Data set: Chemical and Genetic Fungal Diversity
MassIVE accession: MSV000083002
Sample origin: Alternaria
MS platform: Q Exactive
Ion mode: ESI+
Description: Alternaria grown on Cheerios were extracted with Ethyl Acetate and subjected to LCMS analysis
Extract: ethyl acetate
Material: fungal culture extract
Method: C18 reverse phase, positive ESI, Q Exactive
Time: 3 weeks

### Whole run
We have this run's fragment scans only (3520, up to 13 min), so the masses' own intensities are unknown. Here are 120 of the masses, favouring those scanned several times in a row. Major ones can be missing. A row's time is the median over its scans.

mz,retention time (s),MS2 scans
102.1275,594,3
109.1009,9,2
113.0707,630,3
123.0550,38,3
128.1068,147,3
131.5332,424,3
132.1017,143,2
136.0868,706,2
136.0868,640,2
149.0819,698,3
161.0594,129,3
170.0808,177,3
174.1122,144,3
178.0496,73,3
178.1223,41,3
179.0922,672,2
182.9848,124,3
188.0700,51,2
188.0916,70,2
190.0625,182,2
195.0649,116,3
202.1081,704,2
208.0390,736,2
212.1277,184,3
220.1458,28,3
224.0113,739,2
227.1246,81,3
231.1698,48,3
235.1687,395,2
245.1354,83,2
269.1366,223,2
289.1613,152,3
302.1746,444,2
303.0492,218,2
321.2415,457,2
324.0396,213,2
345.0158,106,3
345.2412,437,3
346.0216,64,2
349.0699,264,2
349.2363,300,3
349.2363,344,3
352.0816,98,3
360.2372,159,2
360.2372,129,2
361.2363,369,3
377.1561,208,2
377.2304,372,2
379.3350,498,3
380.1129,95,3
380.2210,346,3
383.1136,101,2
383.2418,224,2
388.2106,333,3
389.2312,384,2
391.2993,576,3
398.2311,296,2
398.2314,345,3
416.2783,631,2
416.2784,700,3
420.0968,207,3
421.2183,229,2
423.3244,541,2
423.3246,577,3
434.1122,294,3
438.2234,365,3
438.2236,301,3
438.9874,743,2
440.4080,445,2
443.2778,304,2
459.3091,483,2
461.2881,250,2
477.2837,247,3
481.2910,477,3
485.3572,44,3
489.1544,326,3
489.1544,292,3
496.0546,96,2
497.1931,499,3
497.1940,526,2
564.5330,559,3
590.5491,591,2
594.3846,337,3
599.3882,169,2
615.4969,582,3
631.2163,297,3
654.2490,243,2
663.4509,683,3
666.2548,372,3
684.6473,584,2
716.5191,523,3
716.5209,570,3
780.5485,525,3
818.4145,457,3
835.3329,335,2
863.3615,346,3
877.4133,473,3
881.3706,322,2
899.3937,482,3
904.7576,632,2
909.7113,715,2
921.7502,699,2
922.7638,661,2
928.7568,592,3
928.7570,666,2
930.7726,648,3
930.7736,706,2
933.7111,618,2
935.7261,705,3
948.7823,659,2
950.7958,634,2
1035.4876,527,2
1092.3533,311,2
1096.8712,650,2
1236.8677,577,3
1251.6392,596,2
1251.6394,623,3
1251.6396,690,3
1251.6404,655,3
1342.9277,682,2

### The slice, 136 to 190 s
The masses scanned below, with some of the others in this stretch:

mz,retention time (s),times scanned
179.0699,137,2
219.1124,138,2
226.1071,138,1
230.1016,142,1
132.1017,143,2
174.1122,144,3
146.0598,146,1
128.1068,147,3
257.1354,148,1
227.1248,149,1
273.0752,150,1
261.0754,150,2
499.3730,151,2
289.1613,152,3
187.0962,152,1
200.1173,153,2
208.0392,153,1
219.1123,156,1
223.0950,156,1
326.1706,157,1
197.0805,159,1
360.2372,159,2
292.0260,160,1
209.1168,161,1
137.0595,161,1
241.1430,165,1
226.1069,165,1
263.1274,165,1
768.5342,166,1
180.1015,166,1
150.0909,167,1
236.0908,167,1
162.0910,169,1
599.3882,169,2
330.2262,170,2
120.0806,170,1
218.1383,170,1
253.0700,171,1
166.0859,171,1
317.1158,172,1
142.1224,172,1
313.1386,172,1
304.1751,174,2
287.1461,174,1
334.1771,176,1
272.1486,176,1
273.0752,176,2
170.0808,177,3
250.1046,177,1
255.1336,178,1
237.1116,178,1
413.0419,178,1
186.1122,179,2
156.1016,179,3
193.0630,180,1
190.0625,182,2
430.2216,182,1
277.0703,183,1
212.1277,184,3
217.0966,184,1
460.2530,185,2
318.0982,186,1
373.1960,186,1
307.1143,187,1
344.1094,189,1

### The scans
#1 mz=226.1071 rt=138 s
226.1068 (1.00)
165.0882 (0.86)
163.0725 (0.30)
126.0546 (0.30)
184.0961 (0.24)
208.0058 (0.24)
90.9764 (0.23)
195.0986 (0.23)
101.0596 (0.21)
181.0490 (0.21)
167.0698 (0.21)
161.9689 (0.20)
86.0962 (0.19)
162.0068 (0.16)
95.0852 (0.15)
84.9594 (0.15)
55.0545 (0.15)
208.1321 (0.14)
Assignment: The ion is C11H16NO4+. This scan alone may not settle the call.

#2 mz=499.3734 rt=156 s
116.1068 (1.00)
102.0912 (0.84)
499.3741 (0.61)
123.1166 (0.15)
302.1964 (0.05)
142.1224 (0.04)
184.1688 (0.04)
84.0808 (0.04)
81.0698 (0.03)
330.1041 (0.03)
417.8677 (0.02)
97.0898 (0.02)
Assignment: C27H51N2O6+; most likely C27H50N2O6 as [M+H]+. No structure assigned. Estimated probability 0.96.
Fragment ions:
  499.3741 precursor
  302.1964 C15H28NO5+ (C12H23NO lost)
  142.1224 C8H16NO+
  123.1166 C9H15+
  116.1068 C6H14NO+
  102.0912 C5H12NO+

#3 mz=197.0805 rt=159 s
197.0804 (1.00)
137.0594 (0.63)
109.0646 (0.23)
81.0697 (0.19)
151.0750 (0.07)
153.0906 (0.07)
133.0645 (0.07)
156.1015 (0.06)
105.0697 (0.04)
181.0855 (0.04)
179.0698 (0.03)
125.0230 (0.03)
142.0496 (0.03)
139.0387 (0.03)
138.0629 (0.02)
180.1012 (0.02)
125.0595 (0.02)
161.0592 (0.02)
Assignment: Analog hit: Terrein | CCCC1CC(=O)C(=O)C1=O | [M+H]+ | delta +42.0106 | +C2H2O. Formula C10H12O4, [M+H]+. The scaffold is a hypothesis.
Fragment ions:
  197.0804 precursor
  179.0698 C10H11O3+ (H2O lost)
  161.0592 C10H9O2+ (2 H2O lost)
  151.0750 C9H11O2+ (CH2O2 lost)
  137.0594 C8H9O2+ (C2H4O2 lost)
  133.0645 C9H9O+ (CH2O2 + H2O lost)
  109.0646 C7H9O+ (C3H4O3 lost)
  81.0697 C6H9+ (C4H4O4 lost)

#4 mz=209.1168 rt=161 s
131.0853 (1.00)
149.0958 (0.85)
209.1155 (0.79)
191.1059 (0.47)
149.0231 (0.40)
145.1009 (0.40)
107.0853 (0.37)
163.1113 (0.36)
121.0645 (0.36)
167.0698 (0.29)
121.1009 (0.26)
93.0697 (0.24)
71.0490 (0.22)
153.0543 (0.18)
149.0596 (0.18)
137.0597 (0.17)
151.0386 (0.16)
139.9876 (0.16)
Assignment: The ion is C12H17O3+. Estimated probability 1.00.
Fragment ions:
  209.1155 precursor
  191.1059 C12H15O2+ (H2O lost)
  167.0698 C9H11O3+ (C3H6 lost)
  163.1113 C11H15O+ (CH2O2 lost)
  153.0543 C8H9O3+ (C4H8 lost)
  151.0386 C8H7O3+ (C4H10 lost)
  149.0958 C10H13O+ (C2H4O2 lost)
  149.0596 C9H9O2+ (C3H8O lost)
  145.1009 C11H13+ (CH2O2 + H2O lost)
  137.0597 C8H9O2+ (C4H8O lost)
  131.0853 C10H11+ (C2H6O3 lost)
  121.1009 C9H13+ (C3H4O3 lost)
  121.0645 C8H9O+ (C4H8O2 lost)
  107.0853 C8H11+ (C4H6O3 lost)
  93.0697 C7H9+ (C5H8O3 lost)
  71.0490 C4H7O+ (C8H10O2 lost)

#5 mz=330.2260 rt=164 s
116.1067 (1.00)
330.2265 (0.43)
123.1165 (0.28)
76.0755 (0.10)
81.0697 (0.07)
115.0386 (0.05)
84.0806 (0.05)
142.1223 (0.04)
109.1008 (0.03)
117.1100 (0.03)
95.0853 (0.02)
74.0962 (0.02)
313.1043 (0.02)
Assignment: C17H32NO5+; most likely C17H31NO5 as [M+H]+. No structure assigned. Estimated probability 0.96.
Chance of each structure for C17H31NO5 [M+H]+:
  COCCN1C(C)(C)CC(OC(=O)CCCC(=O)O)CC1(C)C (in silico) 9%
  COCCN1C(C)(C)CC(OC(=O)CCC(=O)OC)CC1(C)C (in silico) 6%
  not listed 85%
Fragment ions:
  330.2265 precursor
  123.1165 C9H15+
  116.1067 C6H14NO+
  115.0386 C5H7O3+
  84.0806 C5H10N+
  81.0697 C6H9+
  76.0755 C3H10NO+

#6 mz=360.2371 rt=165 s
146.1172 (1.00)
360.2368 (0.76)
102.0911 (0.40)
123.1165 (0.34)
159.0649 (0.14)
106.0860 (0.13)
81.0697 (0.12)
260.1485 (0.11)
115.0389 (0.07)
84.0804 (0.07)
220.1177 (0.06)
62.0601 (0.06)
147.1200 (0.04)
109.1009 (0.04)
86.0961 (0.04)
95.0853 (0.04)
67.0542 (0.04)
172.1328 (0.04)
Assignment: C18H34NO6+; most likely C18H33NO6 as [M+H]+. No structure assigned. Estimated probability 0.98.
Chance of each structure for C18H33NO6 [M+H]+:
  COC(=O)CCC(=O)OC1CC(C)(C)N(OCC(C)(C)O)C(C)(C)C1 4%
  CC(C)(O)CON1C(C)(C)CC(OC(=O)CCCC(=O)O)CC1(C)C 3%
  CC1(C)CC(O)CC(C)(C)N1CCOCCOC(=O)CCCC(=O)O (in silico) 3%
  not listed 90%
Fragment ions:
  360.2368 precursor
  260.1485 C12H22NO5+ (C6H12O lost)
  220.1177 C9H18NO5+ (C9H16O lost)
  159.0649 C7H11O4+
  146.1172 C7H16NO2+
  123.1165 C9H15+
  115.0389 C5H7O3+
  109.1009 C8H13+
  106.0860 C4H12NO2+
  102.0911 C5H12NO+
  95.0853 C7H11+
  86.0961 C5H12N+
  84.0804 C5H10N+
  81.0697 C6H9+
  62.0601 C2H8NO+

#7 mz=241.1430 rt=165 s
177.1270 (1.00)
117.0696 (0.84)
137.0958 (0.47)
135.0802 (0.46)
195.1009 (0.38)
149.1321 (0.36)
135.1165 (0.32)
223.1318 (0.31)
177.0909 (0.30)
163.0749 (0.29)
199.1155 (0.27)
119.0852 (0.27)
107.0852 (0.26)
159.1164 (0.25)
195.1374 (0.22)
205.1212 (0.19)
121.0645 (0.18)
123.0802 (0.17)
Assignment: C13H21O4+; most likely C13H20O4 as [M+H]+. No structure assigned. Estimated probability 0.94.
Fragment ions:
  223.1318 C13H19O3+ (H2O lost)
  205.1212 C13H17O2+ (2 H2O lost)
  195.1374 C12H19O2+ (CH2O2 lost)
  195.1009 C11H15O3+ (C2H6O lost)
  177.1270 C12H17O+ (CH2O2 + H2O lost)
  177.0909 C11H13O2+
  163.0749 C10H11O2+
  159.1164 C12H15+
  149.1321 C11H17+ (C2H4O4 lost)
  137.0958 C9H13O+ (C4H8O3 lost)
  135.1165 C10H15+ (C3H6O4 lost)
  135.0802 C9H11O+ (C4H10O3 lost)
  123.0802 C8H11O+ (C5H10O3 lost)
  121.0645 C8H9O+ (C5H12O3 lost)
  119.0852 C9H11+ (C4H10O4 lost)
  117.0696 C9H9+
  107.0852 C8H11+ (C5H10O4 lost)

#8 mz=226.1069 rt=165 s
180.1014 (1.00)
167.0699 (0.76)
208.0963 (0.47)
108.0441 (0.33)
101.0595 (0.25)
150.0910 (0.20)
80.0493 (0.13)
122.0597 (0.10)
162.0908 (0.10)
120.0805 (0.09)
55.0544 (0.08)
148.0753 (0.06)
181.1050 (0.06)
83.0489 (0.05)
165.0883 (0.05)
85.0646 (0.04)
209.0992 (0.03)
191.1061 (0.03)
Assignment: C11H16NO4+; most likely C11H15NO4 as [M+H]+. No structure assigned. Estimated probability 0.99.
Chance of each structure for C11H15NO4 [M+H]+:
  5-[2-formyl-5-(hydroxymethyl)pyrrol-1-yl]pentanoic acid, O=Cc1ccc(CO)n1CCCCC(=O)O (in silico) 11%
  not listed 89%
Fragment ions:
  208.0963 C11H14NO3+ (H2O lost)
  180.1014 C10H14NO2+ (CH2O2 lost)
  167.0699 C9H11O3+ (C2H5NO lost)
  162.0908 C10H12NO+ (CH2O2 + H2O lost)
  150.0910 C9H12NO+ (C2H4O3 lost)
  148.0753 C9H10NO+ (C2H6O3 lost)
  122.0597 C7H8NO+ (C4H8O3 lost)
  120.0805 C8H10N+ (C3H6O4 lost)
  108.0441 C6H6NO+ (C5H10O3 lost)
  101.0595 C5H9O2+ (C6H7NO2 lost)
  85.0646 C5H9O+ (C6H7NO3 lost)
  83.0489 C5H7O+ (C6H9NO3 lost)
  80.0493 C5H6N+ (C6H10O4 lost)
  55.0544 C4H7+ (C7H9NO4 lost)

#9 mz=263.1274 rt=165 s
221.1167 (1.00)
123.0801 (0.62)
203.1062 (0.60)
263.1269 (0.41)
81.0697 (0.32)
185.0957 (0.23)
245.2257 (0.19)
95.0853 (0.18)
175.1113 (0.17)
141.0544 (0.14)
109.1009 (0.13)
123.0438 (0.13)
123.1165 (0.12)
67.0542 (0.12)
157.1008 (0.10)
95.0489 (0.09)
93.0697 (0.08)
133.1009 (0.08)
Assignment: The ion is C15H19O4+. Estimated probability 0.99.
Fragment ions:
  263.1269 precursor
  221.1167 C13H17O3+ (C2H2O lost)
  203.1062 C13H15O2+ (C2H4O2 lost)
  185.0957 C13H13O+ (C2H6O3 lost)
  175.1113 C12H15O+ (C3H4O3 lost)
  157.1008 C12H13+ (C3H6O4 lost)
  141.0544 C7H9O3+ (C8H10O lost)
  133.1009 C10H13+ (C5H6O4 lost)
  123.1165 C9H15+ (C6H4O4 lost)
  123.0801 C8H11O+ (C7H8O3 lost)
  123.0438 C7H7O2+ (C8H12O2 lost)
  109.1009 C8H13+ (C7H6O4 lost)
  95.0853 C7H11+ (C8H8O4 lost)
  95.0489 C6H7O+ (C9H12O3 lost)
  93.0697 C7H9+ (C8H10O4 lost)
  81.0697 C6H9+ (C9H10O4 lost)
  67.0542 C5H7+ (C10H12O4 lost)

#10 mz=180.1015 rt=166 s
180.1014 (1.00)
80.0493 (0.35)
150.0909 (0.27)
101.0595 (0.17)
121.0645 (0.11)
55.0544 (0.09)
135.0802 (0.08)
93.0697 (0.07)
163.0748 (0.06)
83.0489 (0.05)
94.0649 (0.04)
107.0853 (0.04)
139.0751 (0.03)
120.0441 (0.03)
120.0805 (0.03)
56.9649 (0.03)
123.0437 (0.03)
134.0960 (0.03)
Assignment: The ion is C10H14NO2+. Estimated probability 0.99.
Fragment ions:
  180.1014 precursor
  163.0748 C10H11O2+ (NH3 lost)
  150.0909 C9H12NO+ (CH2O lost)
  139.0751 C8H11O2+ (C2H3N lost)
  135.0802 C9H11O+ (CH3NO lost)
  134.0960 C9H12N+ (CH2O2 lost)
  123.0437 C7H7O2+ (C3H7N lost)
  121.0645 C8H9O+ (C2H5NO lost)
  120.0805 C8H10N+ (C2H4O2 lost)
  120.0441 C7H6NO+ (C3H8O lost)
  107.0853 C8H11+ (C2H3NO2 lost)
  101.0595 C5H9O2+ (C5H5N lost)
  94.0649 C6H8N+ (C4H6O2 lost)
  93.0697 C7H9+ (C3H5NO2 lost)
  83.0489 C5H7O+ (C5H7NO lost)
  80.0493 C5H6N+ (C5H8O2 lost)
  55.0544 C4H7+ (C6H7NO2 lost)

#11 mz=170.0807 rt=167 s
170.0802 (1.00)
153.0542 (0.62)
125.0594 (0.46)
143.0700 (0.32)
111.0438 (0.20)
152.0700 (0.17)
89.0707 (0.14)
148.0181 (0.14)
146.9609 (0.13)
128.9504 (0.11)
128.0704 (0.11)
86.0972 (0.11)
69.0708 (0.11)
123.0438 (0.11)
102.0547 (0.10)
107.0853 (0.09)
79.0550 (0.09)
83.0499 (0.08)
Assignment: The ion is C8H12NO3+. Estimated probability 0.97.
Fragment ions:
  170.0802 precursor
  153.0542 C8H9O3+ (NH3 lost)
  152.0700 C8H10NO2+ (H2O lost)
  143.0700 C7H11O3+ (HCN lost)
  128.0704 C6H10NO2+ (C2H2O lost)
  125.0594 C7H9O2+ (CH3NO lost)
  123.0438 C7H7O2+ (CH5NO lost)
  111.0438 C6H7O2+ (C2H5NO lost)
  102.0547 C4H8NO2+ (C4H4O lost)
  86.0972 C5H12N+ (C3O3 lost)
  83.0499 C5H7O+ (C3H5NO2 lost)

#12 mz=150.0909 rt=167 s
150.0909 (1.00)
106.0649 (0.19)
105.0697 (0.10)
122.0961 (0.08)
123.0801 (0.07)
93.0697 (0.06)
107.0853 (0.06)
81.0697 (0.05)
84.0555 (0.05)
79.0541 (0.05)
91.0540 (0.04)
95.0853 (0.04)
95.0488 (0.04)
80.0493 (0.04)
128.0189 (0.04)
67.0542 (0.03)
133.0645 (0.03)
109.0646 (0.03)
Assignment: The ion is C9H12NO+. Estimated probability 0.99.
Fragment ions:
  150.0909 precursor
  133.0645 C9H9O+ (NH3 lost)
  123.0801 C8H11O+ (HCN lost)
  122.0961 C8H12N+ (CO lost)
  109.0646 C7H9O+ (C2H3N lost)
  107.0853 C8H11+ (HNCO lost)
  106.0649 C7H8N+ (C2H4O lost)
  105.0697 C8H9+ (CH3NO lost)
  95.0853 C7H11+ (C2HNO lost)
  95.0488 C6H7O+ (C3H5N lost)
  93.0697 C7H9+ (C2H3NO lost)
  91.0540 C7H7+ (C2H5NO lost)
  81.0697 C6H9+ (C3H3NO lost)
  80.0493 C5H6N+ (C4H6O lost)
  79.0541 C6H7+ (C3H5NO lost)
  67.0542 C5H7+ (C4H5NO lost)

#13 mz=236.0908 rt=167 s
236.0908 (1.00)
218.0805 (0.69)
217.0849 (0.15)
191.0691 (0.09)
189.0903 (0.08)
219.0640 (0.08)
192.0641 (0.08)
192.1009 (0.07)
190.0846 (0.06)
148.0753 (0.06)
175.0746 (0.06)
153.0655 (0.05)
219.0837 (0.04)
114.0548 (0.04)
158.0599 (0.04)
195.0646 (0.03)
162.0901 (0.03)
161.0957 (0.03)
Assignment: The ion is C12H14NO4+. Estimated probability 0.98.
Fragment ions:
  236.0908 precursor
  219.0640 C12H11O4+ (NH3 lost)
  218.0805 C12H12NO3+ (H2O lost)
  195.0646 C10H11O4+ (C2H3N lost)
  192.1009 C11H14NO2+ (CO2 lost)
  192.0641 C10H10NO3+ (C2H4O lost)
  191.0691 C11H11O3+ (CH3NO lost)
  175.0746 C11H11O2+ (CH3NO2 lost)
  162.0901 C10H12NO+ (C2H2O3 lost)
  161.0957 C11H13O+ (CHNO3 lost)
  158.0599 C10H8NO+ (C2H6O3 lost)
  148.0753 C9H10NO+ (C3H4O3 lost)
  114.0548 C5H8NO2+ (C7H6O2 lost)

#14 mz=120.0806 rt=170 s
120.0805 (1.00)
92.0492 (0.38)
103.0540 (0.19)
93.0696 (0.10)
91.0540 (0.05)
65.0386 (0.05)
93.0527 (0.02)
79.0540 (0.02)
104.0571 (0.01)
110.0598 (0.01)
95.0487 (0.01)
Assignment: The ion is C8H10N+. Estimated probability 1.00.
Fragment ions:
  120.0805 precursor
  103.0540 C8H7+ (NH3 lost)
  93.0696 C7H9+ (HCN lost)
  92.0492 C6H6N+ (C2H4 lost)
  91.0540 C7H7+ (CH3N lost)
  79.0540 C6H7+ (C2H3N lost)
  65.0386 C5H5+ (C3H5N lost)

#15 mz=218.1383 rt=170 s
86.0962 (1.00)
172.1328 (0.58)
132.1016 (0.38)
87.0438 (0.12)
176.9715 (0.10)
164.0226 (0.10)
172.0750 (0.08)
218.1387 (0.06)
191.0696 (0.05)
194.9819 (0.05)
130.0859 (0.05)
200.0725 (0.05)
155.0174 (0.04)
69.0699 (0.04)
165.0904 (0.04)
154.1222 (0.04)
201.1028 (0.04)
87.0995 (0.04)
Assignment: The ion is C10H20NO4+. Estimated probability 1.00.
Fragment ions:
  218.1387 precursor
  172.1328 C9H18NO2+ (CH2O2 lost)
  165.0904 C10H13O2+ (2 H2O + NH3 lost)
  132.1016 C6H14NO2+ (C4H6O2 lost)
  130.0859 C6H12NO2+ (C4H8O2 lost)
  87.0438 C4H7O2+ (C6H13NO2 lost)
  86.0962 C5H12N+ (C5H8O4 lost)
  69.0699 C5H9+ (C5H11NO4 lost)

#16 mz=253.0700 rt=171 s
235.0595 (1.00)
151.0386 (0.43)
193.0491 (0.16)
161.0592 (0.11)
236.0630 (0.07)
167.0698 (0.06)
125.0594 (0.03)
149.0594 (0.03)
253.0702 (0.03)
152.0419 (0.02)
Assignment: C12H13O6+; most likely C12H12O6 as [M+H]+. No structure assigned. Estimated probability 0.99.
Chance of each structure for C12H12O6 [M+H]+:
  Cc1cc(O)cc2c1C(=O)CC(O)(CC(=O)O)O2 (in silico) 10%
  5-(2,4-dihydroxy-6-methylphenyl)-3,5-dioxopentanoic acid, Cc1cc(O)cc(O)c1C(=O)CC(=O)CC(=O)O 6%
  CC1(O)CC(=O)c2c(CC(=O)O)cc(O)cc2O1 (in silico) 6%
  not listed 78%
Fragment ions:
  253.0702 precursor
  235.0595 C12H11O5+ (H2O lost)
  193.0491 C10H9O4+ (C2H4O2 lost)
  167.0698 C9H11O3+ (C3H2O3 lost)
  161.0592 C10H9O2+ (C2H4O4 lost)
  151.0386 C8H7O3+ (C4H6O3 lost)

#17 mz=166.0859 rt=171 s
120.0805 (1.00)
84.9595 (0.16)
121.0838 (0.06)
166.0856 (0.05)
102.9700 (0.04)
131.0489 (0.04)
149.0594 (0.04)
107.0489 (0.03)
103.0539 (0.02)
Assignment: The ion is C9H12NO2+. Possibly formed in the source. Estimated probability 1.00.
Fragment ions:
  166.0856 precursor
  120.0805 C8H10N+ (CH2O2 lost)

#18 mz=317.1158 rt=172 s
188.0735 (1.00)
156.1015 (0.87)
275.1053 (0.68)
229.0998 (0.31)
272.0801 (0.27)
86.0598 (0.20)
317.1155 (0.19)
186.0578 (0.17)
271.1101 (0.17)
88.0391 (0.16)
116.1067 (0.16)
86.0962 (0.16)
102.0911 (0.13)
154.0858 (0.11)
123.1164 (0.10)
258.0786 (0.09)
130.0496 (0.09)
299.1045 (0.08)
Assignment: C13H21N2O5S+; most likely C13H20N2O5S as [M+H]+. No structure assigned. Estimated probability 0.94.
Fragment ions:
  317.1155 precursor
  299.1045 C13H19N2O4S+ (H2O lost)
  275.1053 C11H19N2O4S+ (C2H2O lost)
  271.1101 C12H19N2O3S+ (CH2O2 lost)
  258.0786 C11H16NO4S+ (C2H5NO lost)
  229.0998 C10H17N2O2S+ (C3H4O3 lost)
  188.0735 C8H14NO2S+ (C5H7NO3 lost)
  186.0578 C8H12NO2S+ (C5H9NO3 lost)
  156.1015 C8H14NO2+ (C5H7NO3S lost)
  154.0858 C8H12NO2+ (C5H9NO3S lost)
  130.0496 C5H8NO3+ (C8H13NO2S lost)
  123.1164 C9H15+ (C4H6N2O5S lost)
  116.1067 C6H14NO+
  102.0911 C5H12NO+
  88.0391 C3H6NO2+
  86.0962 C5H12N+
  86.0598 C4H8NO+

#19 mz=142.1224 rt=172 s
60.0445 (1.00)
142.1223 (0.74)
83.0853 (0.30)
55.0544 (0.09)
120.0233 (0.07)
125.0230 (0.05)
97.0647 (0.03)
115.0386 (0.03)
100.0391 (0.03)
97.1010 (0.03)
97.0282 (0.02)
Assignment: C8H16NO+; most likely C8H15NO as [M+H]+. No structure assigned. Estimated probability 0.93.
Chance of each structure for C8H15NO [M+H]+:
  N-Cyclohexylacetamide, CC(=O)NC1CCCCC1 47%
  not listed 53%
Fragment ions:
  142.1223 precursor
  83.0853 C6H11+ (C2H5NO lost)
  60.0445 C2H6NO+ (C6H10 lost)
  55.0544 C4H7+ (C4H9NO lost)

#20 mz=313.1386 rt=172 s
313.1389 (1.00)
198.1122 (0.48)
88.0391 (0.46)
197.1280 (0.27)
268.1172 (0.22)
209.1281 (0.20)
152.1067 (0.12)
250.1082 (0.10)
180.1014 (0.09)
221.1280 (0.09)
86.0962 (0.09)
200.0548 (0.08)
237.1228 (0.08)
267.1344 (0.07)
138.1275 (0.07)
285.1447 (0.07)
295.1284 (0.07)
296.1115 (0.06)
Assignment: The ion is C14H21N2O6+. Estimated probability 0.99. Likely class: Carboxylic acids and derivatives.
Fragment ions:
  313.1389 precursor
  296.1115 C14H18NO6+ (NH3 lost)
  295.1284 C14H19N2O5+ (H2O lost)
  285.1447 C13H21N2O5+ (CO lost)
  268.1172 C13H18NO5+ (CH3NO lost)
  237.1228 C12H17N2O3+ (C2H4O3 lost)
  221.1280 C12H17N2O2+ (C2H4O4 lost)
  209.1281 C11H17N2O2+ (C3H4O4 lost)
  200.0548 C8H10NO5+ (C6H11NO lost)
  198.1122 C10H16NO3+ (C4H5NO3 lost)
  197.1280 C10H17N2O2+ (C4H4O4 lost)
  180.1014 C10H14NO2+ (C4H7NO4 lost)
  152.1067 C9H14NO+ (C5H7NO5 lost)
  138.1275 C9H16N+ (C5H5NO6 lost)
  88.0391 C3H6NO2+
  86.0962 C5H12N+

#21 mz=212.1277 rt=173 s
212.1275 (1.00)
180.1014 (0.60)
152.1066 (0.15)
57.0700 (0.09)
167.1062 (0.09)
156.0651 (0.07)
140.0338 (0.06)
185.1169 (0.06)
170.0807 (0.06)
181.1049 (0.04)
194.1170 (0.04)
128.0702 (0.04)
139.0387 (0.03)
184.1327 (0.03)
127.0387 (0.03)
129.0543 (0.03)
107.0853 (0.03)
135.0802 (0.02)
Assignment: The ion is C11H18NO3+. Estimated probability 1.00.
Fragment ions:
  212.1275 precursor
  194.1170 C11H16NO2+ (H2O lost)
  185.1169 C10H17O3+ (HCN lost)
  184.1327 C10H18NO2+ (CO lost)
  180.1014 C10H14NO2+ (CH4O lost)
  170.0807 C8H12NO3+ (C3H6 lost)
  167.1062 C10H15O2+ (CH3NO lost)
  156.0651 C7H10NO3+ (C4H8 lost)
  152.1066 C9H14NO+ (C2H4O2 lost)
  140.0338 C6H6NO3+ (C5H12 lost)
  139.0387 C7H7O3+ (C4H11N lost)
  129.0543 C6H9O3+ (C5H9N lost)
  128.0702 C6H10NO2+ (C5H8O lost)
  127.0387 C6H7O3+ (C5H11N lost)
  107.0853 C8H11+ (C3H7NO3 lost)
  57.0700 C4H9+ (C7H9NO3 lost)

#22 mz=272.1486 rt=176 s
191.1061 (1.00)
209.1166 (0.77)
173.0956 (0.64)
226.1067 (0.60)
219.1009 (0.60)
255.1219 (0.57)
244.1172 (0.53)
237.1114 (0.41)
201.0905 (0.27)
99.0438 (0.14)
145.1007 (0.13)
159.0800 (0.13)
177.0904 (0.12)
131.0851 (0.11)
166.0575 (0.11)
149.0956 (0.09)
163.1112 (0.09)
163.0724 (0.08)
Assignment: The ion is C13H22NO5+. Estimated probability 1.00.
Fragment ions:
  255.1219 C13H19O5+ (NH3 lost)
  244.1172 C11H18NO5+ (C2H4 lost)
  237.1114 C13H17O4+ (H2O + NH3 lost)
  226.1067 C11H16NO4+ (C2H6O lost)
  219.1009 C13H15O3+ (2 H2O + NH3 lost)
  209.1166 C12H17O3+ (CH5NO2 lost)
  201.0905 C13H13O2+
  191.1061 C12H15O2+
  177.0904 C11H13O2+
  173.0956 C12H13O+
  163.1112 C11H15O+ (C2H7NO4 lost)
  159.0800 C11H11O+
  149.0956 C10H13O+ (C3H9NO4 lost)
  145.1007 C11H13+
  131.0851 C10H11+
  99.0438 C5H7O2+ (C8H15NO3 lost)

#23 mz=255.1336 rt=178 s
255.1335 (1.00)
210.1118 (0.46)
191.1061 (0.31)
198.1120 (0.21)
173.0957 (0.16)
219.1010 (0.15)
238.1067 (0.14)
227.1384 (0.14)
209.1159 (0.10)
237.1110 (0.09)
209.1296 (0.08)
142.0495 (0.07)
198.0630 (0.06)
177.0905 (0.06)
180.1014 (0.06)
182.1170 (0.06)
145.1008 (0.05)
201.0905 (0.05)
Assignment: C12H19N2O4+; most likely C12H18N2O4 as [M+H]+. No structure assigned. Estimated probability 0.86.
Fragment ions:
  255.1335 precursor
  238.1067 C12H16NO4+ (NH3 lost)
  227.1384 C11H19N2O3+ (CO lost)
  210.1118 C11H16NO3+ (CH3NO lost)
  198.1120 C10H16NO3+ (C2H3NO lost)
  198.0630 C8H10N2O4+•
  182.1170 C10H16NO2+ (C2H3NO2 lost)
  180.1014 C10H14NO2+ (C2H5NO2 lost)
  177.0905 C11H13O2+ (CH6N2O2 lost)
  145.1008 C11H13+ (CH6N2O4 lost)
  142.0495 C6H8NO3+ (C6H11NO lost)

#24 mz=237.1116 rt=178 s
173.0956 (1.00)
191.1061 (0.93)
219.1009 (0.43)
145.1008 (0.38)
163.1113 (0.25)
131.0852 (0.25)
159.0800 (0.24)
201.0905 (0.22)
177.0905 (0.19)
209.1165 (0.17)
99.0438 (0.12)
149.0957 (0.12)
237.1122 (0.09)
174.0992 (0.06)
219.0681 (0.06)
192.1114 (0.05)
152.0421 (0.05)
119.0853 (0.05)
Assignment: The ion is C13H17O4+. Estimated probability 1.00.
Fragment ions:
  237.1122 precursor
  219.1009 C13H15O3+ (H2O lost)
  209.1165 C12H17O3+ (CO lost)
  201.0905 C13H13O2+ (2 H2O lost)
  191.1061 C12H15O2+ (CH2O2 lost)
  177.0905 C11H13O2+ (C2H4O2 lost)
  173.0956 C12H13O+ (CH2O2 + H2O lost)
  163.1113 C11H15O+ (C2H2O3 lost)
  159.0800 C11H11O+ (C2H6O3 lost)
  149.0957 C10H13O+ (C3H4O3 lost)
  145.1008 C11H13+ (C2H4O4 lost)
  131.0852 C10H11+ (C3H6O4 lost)
  119.0853 C9H11+ (C4H6O4 lost)
  99.0438 C5H7O2+ (C8H10O2 lost)

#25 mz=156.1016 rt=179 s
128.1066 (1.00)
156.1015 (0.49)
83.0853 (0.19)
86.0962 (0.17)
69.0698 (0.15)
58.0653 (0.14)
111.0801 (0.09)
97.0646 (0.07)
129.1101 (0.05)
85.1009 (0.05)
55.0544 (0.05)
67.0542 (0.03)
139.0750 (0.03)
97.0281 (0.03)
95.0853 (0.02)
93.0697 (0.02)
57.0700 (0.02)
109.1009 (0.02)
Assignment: C8H14NO2+; most likely C8H13NO2 as [M+H]+. No structure assigned. Estimated probability 0.95.
Chance of each structure for C8H13NO2 [M+H]+:
  Bemegride, CCC1(C)CC(=O)NC(=O)C1 9%
  3-hydroxy-2-(2-methylpropyl)-1,2-dihydropyrrol-5-one, CC(C)CC1NC(=O)C=C1O 9%
  3-butan-2-ylpyrrolidine-2,5-dione, CCC(C)C1CC(=O)NC1=O 9%
  not listed 73%
Fragment ions:
  156.1015 precursor
  128.1066 C7H14NO+ (CO lost)
  111.0801 C7H11O+ (CH3NO lost)
  97.0646 C6H9O+ (C2H5NO lost)
  86.0962 C5H12N+ (C3H2O2 lost)
  85.1009 C6H13+ (C2HNO2 lost)
  83.0853 C6H11+ (C2H3NO2 lost)
  69.0698 C5H9+ (C3H5NO2 lost)
  58.0653 C3H8N+ (C5H6O2 lost)
  55.0544 C4H7+ (C4H7NO2 lost)

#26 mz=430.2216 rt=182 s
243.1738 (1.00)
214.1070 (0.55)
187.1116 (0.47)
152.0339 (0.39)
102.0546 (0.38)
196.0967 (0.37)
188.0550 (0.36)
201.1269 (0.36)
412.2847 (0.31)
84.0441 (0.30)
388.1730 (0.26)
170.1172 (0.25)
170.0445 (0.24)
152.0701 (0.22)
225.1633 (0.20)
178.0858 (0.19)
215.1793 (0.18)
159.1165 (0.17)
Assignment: The ion is C24H32NO6+. Estimated probability 0.98.
Fragment ions:
  243.1738 C17H23O+ (C7H9NO5 lost)
  225.1633 C17H21+
  215.1793 C16H23+
  214.1070 C10H16NO4+
  201.1269 C14H17O+
  196.0967 C10H14NO3+
  188.0550 C7H10NO5+
  187.1116 C13H15O+
  178.0858 C10H12NO2+
  170.1172 C9H16NO2+
  170.0445 C7H8NO4+
  159.1165 C12H15+
  152.0701 C8H10NO2+
  152.0339 C7H6NO3+
  102.0546 C4H8NO2+
  84.0441 C4H6NO+

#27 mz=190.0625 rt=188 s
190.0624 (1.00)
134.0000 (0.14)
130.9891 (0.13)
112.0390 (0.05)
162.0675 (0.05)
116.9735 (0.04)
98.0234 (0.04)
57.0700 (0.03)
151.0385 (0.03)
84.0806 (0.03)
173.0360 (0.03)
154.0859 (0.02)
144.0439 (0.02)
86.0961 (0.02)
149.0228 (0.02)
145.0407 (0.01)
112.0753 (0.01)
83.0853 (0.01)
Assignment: Best ion formula, uncertain: C8H13ClNO2+. Estimated probability 0.76.
Fragment ions:
  190.0624 precursor
  173.0360 C8H10ClO2+ (NH3 lost)
  162.0675 C7H13ClNO+ (CO lost)
  154.0859 C8H12NO2+ (HCl lost)
  145.0407 C7H10ClO+ (CH3NO lost)
  134.0000 C4H5ClNO2+ (C4H8 lost)
  130.9891 C5H4ClO2+ (C3H9N lost)
  116.9735 C4H2ClO2+ (C4H11N lost)
  112.0753 C6H10NO+ (C2H3ClO lost)
  112.0390 C5H6NO2+ (C3H7Cl lost)
  98.0234 C4H4NO2+ (C4H9Cl lost)
  86.0961 C5H12N+ (C3HClO2 lost)
  84.0806 C5H10N+ (C3H3ClO2 lost)
  83.0853 C6H11+ (C2H2ClNO2 lost)
  57.0700 C4H9+ (C4H4ClNO2 lost)

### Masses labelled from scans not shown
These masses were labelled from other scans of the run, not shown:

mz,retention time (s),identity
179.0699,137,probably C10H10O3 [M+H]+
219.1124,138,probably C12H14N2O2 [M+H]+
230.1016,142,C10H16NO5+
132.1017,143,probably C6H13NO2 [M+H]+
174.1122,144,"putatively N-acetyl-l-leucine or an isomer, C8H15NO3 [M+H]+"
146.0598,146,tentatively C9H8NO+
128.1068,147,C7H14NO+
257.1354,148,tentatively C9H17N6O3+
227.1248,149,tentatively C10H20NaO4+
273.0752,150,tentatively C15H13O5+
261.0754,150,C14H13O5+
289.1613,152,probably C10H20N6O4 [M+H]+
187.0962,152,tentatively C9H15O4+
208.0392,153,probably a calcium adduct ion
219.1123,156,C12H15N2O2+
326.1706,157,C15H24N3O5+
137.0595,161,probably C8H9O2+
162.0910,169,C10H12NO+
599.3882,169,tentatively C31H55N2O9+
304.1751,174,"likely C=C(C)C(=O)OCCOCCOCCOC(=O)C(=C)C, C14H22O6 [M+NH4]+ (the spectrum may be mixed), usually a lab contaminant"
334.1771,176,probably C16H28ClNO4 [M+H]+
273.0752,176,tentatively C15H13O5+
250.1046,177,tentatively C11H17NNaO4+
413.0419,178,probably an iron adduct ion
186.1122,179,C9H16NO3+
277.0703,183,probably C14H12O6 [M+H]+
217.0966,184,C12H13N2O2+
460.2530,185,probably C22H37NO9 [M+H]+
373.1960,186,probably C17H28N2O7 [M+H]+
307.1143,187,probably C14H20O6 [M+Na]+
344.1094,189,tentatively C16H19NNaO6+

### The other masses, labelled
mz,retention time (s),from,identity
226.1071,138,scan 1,probably C11H16NO4+
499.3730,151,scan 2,probably C27H50N2O6 [M+H]+
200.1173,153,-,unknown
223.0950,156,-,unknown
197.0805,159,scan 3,probably C10H12O4 [M+H]+
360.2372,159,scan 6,probably C18H33NO6 [M+H]+
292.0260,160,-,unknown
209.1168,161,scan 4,C12H17O3+
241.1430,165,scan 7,probably C13H20O4 [M+H]+
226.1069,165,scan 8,probably C11H15NO4 [M+H]+
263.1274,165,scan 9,C15H19O4+
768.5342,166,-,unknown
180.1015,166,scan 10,C10H14NO2+
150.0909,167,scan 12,C9H12NO+
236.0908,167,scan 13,C12H14NO4+
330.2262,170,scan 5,probably C17H31NO5 [M+H]+
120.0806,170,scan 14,C8H10N+
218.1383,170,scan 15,C10H20NO4+
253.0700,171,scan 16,probably C12H12O6 [M+H]+
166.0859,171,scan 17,C9H12NO2+
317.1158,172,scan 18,probably C13H20N2O5S [M+H]+
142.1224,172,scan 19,probably C8H15NO [M+H]+
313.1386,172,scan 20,C14H21N2O6+
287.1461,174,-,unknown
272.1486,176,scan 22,C13H22NO5+
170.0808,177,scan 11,C8H12NO3+
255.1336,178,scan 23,probably C12H18N2O4 [M+H]+
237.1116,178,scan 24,C13H17O4+
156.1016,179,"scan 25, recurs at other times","probably C8H13NO2 [M+H]+ (perhaps background, or a peak's tail)"
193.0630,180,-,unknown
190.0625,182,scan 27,tentatively C8H13ClNO2+
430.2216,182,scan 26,C24H32NO6+
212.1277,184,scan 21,C11H18NO3+
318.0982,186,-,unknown